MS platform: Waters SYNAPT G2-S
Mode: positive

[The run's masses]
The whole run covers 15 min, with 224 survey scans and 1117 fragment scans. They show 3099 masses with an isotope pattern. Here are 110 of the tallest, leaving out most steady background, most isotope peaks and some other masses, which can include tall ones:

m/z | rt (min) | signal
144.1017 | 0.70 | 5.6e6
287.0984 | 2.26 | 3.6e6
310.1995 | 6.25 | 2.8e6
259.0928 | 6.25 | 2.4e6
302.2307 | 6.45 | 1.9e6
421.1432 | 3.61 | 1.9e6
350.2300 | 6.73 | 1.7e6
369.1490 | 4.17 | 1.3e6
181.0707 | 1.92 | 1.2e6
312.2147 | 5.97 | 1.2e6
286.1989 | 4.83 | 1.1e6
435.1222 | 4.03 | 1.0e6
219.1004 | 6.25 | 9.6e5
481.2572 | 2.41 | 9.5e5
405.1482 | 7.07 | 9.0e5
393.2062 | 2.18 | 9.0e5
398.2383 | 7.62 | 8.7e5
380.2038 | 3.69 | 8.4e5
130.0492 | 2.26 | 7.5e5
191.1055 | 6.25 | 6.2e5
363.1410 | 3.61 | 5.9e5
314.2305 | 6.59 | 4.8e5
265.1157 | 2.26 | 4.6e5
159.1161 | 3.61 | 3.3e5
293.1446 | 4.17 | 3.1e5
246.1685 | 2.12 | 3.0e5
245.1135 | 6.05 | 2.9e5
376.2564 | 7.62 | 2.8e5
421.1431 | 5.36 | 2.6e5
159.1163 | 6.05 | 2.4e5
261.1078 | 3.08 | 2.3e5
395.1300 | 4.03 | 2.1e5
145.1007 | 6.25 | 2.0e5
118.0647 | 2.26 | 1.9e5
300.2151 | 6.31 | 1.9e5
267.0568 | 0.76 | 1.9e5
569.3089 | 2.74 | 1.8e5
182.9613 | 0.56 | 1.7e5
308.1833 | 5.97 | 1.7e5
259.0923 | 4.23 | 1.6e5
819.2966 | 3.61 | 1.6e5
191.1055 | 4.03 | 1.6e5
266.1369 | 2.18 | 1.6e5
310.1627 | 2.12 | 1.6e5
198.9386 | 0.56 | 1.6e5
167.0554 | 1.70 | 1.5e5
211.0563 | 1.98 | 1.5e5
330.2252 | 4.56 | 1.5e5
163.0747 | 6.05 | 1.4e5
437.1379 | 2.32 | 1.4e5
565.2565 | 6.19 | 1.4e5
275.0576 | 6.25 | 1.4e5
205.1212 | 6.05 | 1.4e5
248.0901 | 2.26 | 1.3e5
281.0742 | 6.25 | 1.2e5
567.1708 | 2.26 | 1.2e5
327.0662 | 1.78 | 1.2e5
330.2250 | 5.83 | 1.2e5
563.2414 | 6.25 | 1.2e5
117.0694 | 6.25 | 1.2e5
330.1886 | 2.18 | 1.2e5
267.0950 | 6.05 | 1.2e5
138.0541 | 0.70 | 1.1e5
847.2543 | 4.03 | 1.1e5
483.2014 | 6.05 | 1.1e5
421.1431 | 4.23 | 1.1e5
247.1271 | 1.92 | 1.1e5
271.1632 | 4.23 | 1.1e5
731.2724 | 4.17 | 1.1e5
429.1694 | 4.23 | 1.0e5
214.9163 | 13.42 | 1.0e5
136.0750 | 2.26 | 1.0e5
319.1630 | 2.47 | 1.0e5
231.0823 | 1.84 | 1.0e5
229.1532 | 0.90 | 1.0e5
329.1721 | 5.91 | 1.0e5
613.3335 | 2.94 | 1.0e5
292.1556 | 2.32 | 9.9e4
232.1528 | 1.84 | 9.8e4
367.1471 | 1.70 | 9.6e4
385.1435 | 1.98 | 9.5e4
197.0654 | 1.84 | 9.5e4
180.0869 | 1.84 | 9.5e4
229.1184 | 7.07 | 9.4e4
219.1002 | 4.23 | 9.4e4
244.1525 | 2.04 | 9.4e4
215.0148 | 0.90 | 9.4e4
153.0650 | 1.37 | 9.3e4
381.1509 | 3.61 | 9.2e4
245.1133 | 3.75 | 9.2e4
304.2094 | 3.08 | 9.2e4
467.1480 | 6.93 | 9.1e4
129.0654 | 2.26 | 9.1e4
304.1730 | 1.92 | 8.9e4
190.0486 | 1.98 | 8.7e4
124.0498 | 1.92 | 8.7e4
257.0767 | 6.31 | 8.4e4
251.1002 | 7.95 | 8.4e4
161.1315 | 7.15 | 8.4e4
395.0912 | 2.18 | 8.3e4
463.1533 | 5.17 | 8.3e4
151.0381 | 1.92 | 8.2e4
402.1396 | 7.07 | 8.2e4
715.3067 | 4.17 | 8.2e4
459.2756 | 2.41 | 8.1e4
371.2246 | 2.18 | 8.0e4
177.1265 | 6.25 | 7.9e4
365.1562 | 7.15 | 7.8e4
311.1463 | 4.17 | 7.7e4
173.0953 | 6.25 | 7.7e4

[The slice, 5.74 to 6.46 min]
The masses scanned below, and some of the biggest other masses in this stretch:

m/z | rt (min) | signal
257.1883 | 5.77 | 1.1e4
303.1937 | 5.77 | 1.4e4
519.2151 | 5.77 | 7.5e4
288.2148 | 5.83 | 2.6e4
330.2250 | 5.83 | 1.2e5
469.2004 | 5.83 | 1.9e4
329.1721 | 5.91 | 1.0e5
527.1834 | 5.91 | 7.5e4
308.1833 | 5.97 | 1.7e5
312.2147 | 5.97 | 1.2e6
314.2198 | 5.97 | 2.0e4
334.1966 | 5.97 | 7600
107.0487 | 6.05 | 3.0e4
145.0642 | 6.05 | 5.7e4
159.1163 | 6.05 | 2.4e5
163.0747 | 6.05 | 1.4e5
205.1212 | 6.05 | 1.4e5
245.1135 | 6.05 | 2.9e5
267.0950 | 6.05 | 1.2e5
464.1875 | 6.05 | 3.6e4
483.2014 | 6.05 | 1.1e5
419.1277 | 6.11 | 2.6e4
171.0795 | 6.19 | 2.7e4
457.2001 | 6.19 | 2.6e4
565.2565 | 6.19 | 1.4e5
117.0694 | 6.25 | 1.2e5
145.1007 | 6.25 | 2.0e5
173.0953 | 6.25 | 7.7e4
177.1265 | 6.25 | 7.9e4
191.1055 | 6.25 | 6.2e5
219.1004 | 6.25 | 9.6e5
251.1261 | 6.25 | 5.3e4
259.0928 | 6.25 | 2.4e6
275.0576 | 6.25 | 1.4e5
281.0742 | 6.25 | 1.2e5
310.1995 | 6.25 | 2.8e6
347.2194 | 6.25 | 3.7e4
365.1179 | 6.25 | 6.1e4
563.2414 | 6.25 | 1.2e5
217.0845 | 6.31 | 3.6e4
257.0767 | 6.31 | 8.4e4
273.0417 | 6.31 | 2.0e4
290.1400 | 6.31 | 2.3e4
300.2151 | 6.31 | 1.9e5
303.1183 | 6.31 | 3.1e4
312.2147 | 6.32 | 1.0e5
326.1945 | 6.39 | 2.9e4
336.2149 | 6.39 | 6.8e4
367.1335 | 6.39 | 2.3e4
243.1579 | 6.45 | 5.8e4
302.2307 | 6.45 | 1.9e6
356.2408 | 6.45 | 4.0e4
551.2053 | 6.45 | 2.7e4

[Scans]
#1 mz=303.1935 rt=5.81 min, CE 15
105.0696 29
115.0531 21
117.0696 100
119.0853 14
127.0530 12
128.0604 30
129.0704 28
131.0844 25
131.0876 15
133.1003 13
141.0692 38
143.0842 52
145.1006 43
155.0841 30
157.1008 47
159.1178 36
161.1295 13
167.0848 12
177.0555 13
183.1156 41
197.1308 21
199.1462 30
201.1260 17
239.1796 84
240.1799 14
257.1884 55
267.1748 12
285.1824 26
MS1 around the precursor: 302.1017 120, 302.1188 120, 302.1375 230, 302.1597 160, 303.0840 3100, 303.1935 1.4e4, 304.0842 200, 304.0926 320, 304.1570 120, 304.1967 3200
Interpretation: Ion formula C19H27O3+; adduct and structure open.
Peak assignments: 105.0696 C8H9+; 115.0531 C9H7+; 117.0696 C9H9+; 119.0853 C9H11+; 127.0530 C10H7+; 129.0704 C10H9+; 131.0844 C10H11+; 133.1003 C10H13+; 141.0692 C11H9+; 143.0842 C11H11+; 145.1006 C11H13+; 157.1008 C12H13+; 159.1178 C12H15+; 177.0555 C10H9O3+; 183.1156 C14H15+; 201.1260 C14H17O+; 239.1796 C18H23+; 257.1884 C18H25O+; 267.1748 C19H23O+

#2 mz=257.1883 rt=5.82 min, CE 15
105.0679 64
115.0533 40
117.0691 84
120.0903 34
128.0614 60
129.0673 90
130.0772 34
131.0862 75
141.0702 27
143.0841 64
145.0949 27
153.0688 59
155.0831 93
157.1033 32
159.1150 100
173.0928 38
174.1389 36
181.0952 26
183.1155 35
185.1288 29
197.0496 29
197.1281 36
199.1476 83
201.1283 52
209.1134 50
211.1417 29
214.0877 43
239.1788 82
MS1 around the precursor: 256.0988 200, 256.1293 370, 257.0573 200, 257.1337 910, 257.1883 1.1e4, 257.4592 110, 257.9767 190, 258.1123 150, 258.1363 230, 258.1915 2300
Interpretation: Ion formula C18H25O+; adduct and structure open. A better scan would help confirm this. Much of the strong signal is not assigned to this ion.

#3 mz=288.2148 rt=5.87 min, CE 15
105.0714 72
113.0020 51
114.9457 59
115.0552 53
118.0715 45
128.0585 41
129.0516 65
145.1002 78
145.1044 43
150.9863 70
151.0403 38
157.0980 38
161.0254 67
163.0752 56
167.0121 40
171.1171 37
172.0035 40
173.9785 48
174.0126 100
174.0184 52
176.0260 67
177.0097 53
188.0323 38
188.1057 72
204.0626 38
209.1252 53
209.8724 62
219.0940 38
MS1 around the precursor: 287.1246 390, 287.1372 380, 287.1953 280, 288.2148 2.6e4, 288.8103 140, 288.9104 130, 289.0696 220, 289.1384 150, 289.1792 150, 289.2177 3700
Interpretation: Best ion formula, uncertain: C15H30NO4+. A better scan would help confirm this. Much of the strong signal is not assigned to this ion.

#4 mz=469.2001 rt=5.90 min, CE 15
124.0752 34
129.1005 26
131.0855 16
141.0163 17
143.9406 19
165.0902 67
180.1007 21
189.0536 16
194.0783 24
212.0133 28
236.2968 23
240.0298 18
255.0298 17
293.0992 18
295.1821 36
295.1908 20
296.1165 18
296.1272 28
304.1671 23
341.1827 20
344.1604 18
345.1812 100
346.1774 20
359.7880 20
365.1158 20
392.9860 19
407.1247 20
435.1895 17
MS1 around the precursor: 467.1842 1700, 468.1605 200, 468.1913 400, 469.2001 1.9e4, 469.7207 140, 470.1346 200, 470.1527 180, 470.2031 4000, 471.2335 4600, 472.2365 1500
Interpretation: Low-mass fragments fit 131.0855 C10H11+.

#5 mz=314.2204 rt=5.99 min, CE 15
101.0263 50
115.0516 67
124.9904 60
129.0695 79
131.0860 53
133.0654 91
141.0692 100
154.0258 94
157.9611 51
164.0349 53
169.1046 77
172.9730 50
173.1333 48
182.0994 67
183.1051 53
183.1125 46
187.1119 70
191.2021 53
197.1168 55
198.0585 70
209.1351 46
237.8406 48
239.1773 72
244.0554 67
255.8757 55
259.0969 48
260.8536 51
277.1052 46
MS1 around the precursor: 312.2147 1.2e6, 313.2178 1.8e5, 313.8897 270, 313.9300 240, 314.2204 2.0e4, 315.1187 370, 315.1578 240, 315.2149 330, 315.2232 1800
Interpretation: Best ion formula, uncertain: C21H29O2+. The selected precursor is its M+1 isotope peak.

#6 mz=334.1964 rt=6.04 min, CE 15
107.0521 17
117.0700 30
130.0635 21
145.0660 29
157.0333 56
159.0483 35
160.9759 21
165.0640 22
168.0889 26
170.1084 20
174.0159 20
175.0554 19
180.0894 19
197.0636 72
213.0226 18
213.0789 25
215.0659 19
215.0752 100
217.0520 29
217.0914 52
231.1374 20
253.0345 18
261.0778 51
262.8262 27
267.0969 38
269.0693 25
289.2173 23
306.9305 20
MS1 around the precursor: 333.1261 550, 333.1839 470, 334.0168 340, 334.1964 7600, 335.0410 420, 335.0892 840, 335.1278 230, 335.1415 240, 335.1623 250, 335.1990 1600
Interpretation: Best ion formula, uncertain: C17H29NNaO4+. This ion alone may not settle the call. Much of the strong signal is not assigned to this ion.

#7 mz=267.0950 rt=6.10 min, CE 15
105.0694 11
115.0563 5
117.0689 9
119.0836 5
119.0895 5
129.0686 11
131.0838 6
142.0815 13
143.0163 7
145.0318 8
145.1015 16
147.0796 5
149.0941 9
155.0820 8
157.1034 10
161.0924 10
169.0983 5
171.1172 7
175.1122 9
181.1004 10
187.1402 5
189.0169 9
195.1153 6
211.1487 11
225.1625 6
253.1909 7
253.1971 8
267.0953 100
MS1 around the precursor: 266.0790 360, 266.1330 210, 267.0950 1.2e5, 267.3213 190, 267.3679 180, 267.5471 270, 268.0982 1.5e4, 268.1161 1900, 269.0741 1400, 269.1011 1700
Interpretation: Unknown.

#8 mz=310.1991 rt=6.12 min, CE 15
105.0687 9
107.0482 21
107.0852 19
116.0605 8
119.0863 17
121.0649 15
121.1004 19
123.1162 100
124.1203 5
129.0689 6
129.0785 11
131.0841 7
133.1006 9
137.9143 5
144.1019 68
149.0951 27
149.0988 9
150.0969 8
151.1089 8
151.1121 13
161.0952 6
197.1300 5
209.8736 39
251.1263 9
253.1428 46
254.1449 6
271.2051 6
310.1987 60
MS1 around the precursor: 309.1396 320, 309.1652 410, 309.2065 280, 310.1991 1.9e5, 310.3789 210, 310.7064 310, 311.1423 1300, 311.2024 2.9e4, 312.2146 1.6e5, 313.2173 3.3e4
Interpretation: Ion formula C17H28NO4+; adduct and structure open.
Peak assignments: 105.0687 C8H9+; 107.0482 C7H7O+; 107.0852 C8H11+; 119.0863 C9H11+; 121.0649 C8H9O+; 121.1004 C9H13+; 123.1162 C9H15+; 129.0689 C10H9+; 133.1006 C10H13+; 144.1019 C7H14NO2+; 149.0951 C10H13O+; 151.1121 C10H15O+; 161.0952 C11H13O+; 251.1263 C14H19O4+; 253.1428 C14H21O4+; 310.1987 C17H28NO4+ precursor

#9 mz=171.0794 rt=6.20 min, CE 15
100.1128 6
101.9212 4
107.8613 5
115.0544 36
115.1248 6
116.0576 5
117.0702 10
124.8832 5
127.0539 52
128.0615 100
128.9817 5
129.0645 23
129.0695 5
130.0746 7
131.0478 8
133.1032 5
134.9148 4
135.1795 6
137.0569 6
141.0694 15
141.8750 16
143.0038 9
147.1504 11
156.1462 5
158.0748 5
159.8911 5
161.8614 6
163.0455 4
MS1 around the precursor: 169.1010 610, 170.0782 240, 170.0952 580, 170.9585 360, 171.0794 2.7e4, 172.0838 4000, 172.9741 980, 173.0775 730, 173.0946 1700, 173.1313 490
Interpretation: Best ion formula, uncertain: C12H11O+.
Peak assignments: 115.0544 C9H7+; 117.0702 C9H9+; 127.0539 C10H7+; 129.0695 C10H9+; 131.0478 C9H7O+; 141.0694 C11H9+

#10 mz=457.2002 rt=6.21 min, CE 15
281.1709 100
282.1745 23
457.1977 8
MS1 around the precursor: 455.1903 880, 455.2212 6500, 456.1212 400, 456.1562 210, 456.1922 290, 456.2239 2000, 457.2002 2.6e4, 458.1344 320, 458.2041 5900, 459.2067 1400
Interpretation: Reads as metal adduct ion.

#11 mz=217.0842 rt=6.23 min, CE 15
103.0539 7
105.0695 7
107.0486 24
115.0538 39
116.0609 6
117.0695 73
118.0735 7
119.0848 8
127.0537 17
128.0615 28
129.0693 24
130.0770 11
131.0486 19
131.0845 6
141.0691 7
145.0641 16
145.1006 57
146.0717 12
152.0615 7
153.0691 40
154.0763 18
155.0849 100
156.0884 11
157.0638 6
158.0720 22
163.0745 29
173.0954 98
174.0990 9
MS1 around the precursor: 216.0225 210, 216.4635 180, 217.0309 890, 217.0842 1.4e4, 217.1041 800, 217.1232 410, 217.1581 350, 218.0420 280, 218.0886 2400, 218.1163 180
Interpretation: Best ion formula, uncertain: C13H13O3+. This ion alone may not settle the call.
Peak assignments: 103.0539 C8H7+; 105.0695 C8H9+; 107.0486 C7H7O+; 115.0538 C9H7+; 117.0695 C9H9+; 119.0848 C9H11+; 127.0537 C10H7+; 129.0693 C10H9+; 131.0486 C9H7O+; 131.0845 C10H11+; 141.0691 C11H9+; 145.0641 C10H9O+; 145.1006 C11H13+; 153.0691 C12H9+; 155.0849 C12H11+; 157.0638 C11H9O+; 163.0745 C10H11O2+; 173.0954 C12H13O+

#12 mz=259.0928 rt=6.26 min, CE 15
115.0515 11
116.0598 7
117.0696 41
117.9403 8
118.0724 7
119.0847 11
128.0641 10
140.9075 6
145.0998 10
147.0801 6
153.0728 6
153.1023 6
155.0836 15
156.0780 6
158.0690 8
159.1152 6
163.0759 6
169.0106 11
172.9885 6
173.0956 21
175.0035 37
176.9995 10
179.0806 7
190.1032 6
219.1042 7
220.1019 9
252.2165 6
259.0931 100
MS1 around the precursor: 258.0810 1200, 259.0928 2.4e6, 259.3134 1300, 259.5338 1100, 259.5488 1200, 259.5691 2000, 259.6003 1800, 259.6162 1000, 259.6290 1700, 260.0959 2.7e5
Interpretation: Best ion formula, uncertain: C13H16NaO4+. This ion alone may not settle the call.

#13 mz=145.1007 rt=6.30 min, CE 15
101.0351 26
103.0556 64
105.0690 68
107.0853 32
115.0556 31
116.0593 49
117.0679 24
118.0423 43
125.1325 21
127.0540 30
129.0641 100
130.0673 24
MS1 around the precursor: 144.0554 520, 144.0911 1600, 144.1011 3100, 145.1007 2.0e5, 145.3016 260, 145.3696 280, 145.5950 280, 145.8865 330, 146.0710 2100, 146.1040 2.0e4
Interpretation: Appears at about the same time as scan 12, which has this ion among its fragments, so it may be a piece broken off in the ion source. Going by this scan only: Best ion formula, uncertain: C11H13+. Much of the strong signal is not assigned to this ion.

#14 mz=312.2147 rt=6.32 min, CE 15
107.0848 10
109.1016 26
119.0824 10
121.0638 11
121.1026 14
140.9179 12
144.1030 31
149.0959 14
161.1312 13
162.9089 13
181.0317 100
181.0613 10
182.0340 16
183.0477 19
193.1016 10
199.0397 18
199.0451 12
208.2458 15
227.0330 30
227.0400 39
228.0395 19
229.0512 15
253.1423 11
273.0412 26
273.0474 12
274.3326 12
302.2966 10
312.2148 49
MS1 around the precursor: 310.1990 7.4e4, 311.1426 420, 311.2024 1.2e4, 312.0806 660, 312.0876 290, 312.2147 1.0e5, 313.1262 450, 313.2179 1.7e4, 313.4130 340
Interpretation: Best ion formula, uncertain: C17H30NO4+. A better scan would help confirm this. Much of the strong signal is not assigned to this ion.

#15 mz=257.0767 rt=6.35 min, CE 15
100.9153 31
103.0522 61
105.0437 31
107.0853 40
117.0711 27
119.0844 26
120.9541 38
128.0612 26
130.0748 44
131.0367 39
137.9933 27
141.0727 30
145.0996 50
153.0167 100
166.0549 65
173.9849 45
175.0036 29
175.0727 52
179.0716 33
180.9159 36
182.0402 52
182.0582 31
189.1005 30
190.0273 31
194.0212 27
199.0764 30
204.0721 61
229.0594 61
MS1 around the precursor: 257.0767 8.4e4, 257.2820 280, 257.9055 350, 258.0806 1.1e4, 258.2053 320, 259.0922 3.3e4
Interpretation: Low-mass fragments fit 117.0711 C9H9+.

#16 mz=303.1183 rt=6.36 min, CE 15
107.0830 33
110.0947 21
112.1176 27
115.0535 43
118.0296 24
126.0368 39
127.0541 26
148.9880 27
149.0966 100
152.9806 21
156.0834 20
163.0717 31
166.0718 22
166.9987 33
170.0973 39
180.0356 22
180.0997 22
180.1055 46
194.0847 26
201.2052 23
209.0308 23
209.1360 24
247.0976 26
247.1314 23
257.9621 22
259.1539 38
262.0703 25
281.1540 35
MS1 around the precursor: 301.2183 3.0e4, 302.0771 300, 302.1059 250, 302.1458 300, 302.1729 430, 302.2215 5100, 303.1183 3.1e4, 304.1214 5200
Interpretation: Low-mass fragments fit 170.0973 C12H12N+.

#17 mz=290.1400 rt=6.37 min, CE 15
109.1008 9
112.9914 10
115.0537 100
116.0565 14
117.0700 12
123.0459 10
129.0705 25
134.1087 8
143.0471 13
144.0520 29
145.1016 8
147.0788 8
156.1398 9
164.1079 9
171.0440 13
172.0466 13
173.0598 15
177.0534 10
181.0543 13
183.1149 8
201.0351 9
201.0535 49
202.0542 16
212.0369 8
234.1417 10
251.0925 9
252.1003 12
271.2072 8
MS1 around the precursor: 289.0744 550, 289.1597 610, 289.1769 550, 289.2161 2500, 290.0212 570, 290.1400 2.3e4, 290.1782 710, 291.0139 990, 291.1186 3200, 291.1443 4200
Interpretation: Best ion formula, uncertain: C16H20NO4+.
Peak assignments: 109.1008 C8H13+; 115.0537 C9H7+; 117.0700 C9H9+; 129.0705 C10H9+; 145.1016 C11H13+; 164.1079 C10H14NO+; 171.0440 C11H7O2+; 173.0598 C11H9O2+; 177.0534 C10H9O3+; 201.0535 C12H9O3+

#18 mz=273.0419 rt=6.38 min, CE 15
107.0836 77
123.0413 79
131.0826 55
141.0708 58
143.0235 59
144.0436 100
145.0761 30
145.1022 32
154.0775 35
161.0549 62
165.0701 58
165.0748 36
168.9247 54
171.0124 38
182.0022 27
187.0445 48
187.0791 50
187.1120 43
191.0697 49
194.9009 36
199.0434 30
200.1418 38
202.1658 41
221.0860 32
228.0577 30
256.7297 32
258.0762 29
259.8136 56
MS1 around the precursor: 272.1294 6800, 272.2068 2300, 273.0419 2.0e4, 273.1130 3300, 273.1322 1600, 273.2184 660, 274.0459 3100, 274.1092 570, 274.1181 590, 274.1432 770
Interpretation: Losses from the precursor: C2H2O3 to 199.0434. Low-mass fragments fit 141.0708 C11H9+.

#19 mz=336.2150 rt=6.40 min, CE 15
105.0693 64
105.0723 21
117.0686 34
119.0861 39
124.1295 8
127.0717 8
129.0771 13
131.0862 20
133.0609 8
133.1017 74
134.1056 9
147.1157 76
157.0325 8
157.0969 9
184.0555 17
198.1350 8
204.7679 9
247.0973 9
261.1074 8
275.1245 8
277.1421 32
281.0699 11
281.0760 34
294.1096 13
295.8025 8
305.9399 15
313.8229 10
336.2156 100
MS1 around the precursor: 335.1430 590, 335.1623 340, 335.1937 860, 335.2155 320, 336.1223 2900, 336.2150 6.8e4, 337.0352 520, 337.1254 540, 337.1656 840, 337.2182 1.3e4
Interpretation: Ion formula C19H30NO4+; adduct and structure open. A better scan would help confirm this.
Peak assignments: 105.0693 C8H9+; 117.0686 C9H9+; 119.0861 C9H11+; 131.0862 C10H11+; 133.1017 C10H13+; 147.1157 C11H15+; 277.1421 C16H21O4+; 336.2156 C19H30NO4+ precursor

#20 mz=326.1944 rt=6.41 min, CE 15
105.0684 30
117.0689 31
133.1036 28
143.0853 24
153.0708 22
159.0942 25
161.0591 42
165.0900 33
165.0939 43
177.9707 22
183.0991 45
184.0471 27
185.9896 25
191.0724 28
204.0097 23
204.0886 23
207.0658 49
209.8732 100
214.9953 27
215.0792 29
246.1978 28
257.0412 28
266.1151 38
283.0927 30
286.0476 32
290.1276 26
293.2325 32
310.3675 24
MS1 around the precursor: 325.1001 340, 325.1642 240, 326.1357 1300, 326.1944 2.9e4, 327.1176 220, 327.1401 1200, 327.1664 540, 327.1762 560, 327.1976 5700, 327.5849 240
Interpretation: Best ion formula, uncertain: C17H28NO5+. A better scan would help confirm this. Much of the strong signal is not assigned to this ion.

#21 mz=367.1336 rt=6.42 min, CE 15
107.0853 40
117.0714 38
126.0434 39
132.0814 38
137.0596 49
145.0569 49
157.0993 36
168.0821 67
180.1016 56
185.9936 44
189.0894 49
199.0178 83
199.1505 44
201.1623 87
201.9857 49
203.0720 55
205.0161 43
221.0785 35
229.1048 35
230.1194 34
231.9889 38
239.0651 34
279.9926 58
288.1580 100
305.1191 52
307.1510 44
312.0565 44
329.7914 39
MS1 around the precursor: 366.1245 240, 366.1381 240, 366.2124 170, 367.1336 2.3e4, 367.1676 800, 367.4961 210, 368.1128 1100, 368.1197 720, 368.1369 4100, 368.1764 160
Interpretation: Low-mass fragments fit 132.0814 C9H10N+.

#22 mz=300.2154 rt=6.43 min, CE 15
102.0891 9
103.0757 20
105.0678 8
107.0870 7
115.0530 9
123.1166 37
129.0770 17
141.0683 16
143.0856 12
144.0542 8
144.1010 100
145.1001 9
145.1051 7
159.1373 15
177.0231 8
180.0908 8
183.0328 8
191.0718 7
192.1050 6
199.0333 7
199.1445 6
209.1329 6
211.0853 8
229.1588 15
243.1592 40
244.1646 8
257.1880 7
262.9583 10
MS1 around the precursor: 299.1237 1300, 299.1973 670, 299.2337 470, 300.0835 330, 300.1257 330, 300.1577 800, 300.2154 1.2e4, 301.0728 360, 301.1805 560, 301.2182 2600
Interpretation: Best ion formula, uncertain: C16H30NO4+. A better scan would help confirm this.
Peak assignments: 103.0757 C5H11O2+; 107.0870 C8H11+; 115.0530 C9H7+; 123.1166 C9H15+; 143.0856 C11H11+; 144.1010 C7H14NO2+; 145.1001 C11H13+; 159.1373 C9H19O2+; 229.1588 C16H21O+; 243.1592 C13H23O4+

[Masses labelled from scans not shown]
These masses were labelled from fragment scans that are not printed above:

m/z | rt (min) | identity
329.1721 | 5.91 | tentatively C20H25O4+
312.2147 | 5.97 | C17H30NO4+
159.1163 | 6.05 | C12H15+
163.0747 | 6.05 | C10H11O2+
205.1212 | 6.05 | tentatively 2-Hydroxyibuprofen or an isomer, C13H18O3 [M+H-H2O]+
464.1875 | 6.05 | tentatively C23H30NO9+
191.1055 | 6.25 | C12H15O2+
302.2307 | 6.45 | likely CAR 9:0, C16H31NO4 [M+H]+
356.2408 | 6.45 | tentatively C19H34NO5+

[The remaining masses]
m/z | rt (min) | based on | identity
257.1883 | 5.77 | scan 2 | probably C18H25O+ (the spectrum may be mixed)
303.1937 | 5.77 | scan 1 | C19H27O3+
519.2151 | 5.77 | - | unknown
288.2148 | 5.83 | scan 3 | tentatively C15H30NO4+ (the spectrum may be mixed)
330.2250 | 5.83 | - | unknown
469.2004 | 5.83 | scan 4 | unknown
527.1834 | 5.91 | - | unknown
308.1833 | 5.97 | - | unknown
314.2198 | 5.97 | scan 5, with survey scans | probably an isotope peak of 312.2147
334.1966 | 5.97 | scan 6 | tentatively C17H29NNaO4+ (the spectrum may be mixed)
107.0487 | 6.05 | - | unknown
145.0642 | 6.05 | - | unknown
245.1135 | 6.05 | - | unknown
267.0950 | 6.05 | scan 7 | unknown
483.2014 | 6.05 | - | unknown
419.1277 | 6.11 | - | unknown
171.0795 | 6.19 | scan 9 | tentatively C12H11O+
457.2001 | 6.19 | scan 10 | probably a metal adduct ion
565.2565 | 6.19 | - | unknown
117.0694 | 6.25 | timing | probably an in-source fragment of the molecule that gives 259.0928 (tentatively C13H16O4)
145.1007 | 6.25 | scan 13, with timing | C11H13+, probably an in-source fragment of the molecule that gives 259.0928 (tentatively C13H16O4)
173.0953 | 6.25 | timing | probably an in-source fragment of the molecule that gives 259.0928 (tentatively C13H16O4)
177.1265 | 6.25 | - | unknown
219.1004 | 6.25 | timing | probably [M+H-H2O]+ of the molecule that gives 259.0928 (tentatively C13H16O4)
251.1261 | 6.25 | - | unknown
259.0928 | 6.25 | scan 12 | tentatively C13H16NaO4+, which with 219.1004, 281.0742, 117.0694, 145.1007 and 173.0953 fits [M+Na]+ of C13H16O4
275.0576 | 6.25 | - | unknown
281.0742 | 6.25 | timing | probably [M+2Na-H]+ of the molecule that gives 259.0928 (tentatively C13H16O4)
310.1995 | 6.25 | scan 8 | C17H28NO4+
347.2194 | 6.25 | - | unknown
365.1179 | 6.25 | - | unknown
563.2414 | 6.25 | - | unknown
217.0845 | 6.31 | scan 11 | tentatively C13H13O3+
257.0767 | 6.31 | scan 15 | unknown
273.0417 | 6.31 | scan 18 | unknown
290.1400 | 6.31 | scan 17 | tentatively C16H20NO4+
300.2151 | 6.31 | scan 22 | tentatively C16H30NO4+
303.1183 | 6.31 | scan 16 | unknown
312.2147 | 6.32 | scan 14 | tentatively C17H30NO4+ (the spectrum may be mixed)
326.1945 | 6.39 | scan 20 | tentatively C17H28NO5+ (the spectrum may be mixed)
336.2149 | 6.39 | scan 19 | probably C19H30NO4+
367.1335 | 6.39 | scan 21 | unknown
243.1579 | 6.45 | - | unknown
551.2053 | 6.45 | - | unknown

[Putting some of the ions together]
- At 6.25 min, 6 masses probably come from one molecule, C13H16O4: 259.0928 [M+Na]+, 219.1004 [M+H-H2O]+, 281.0742 [M+2Na-H]+, 117.0694 fragment, 145.1007 fragment and 173.0953 fragment.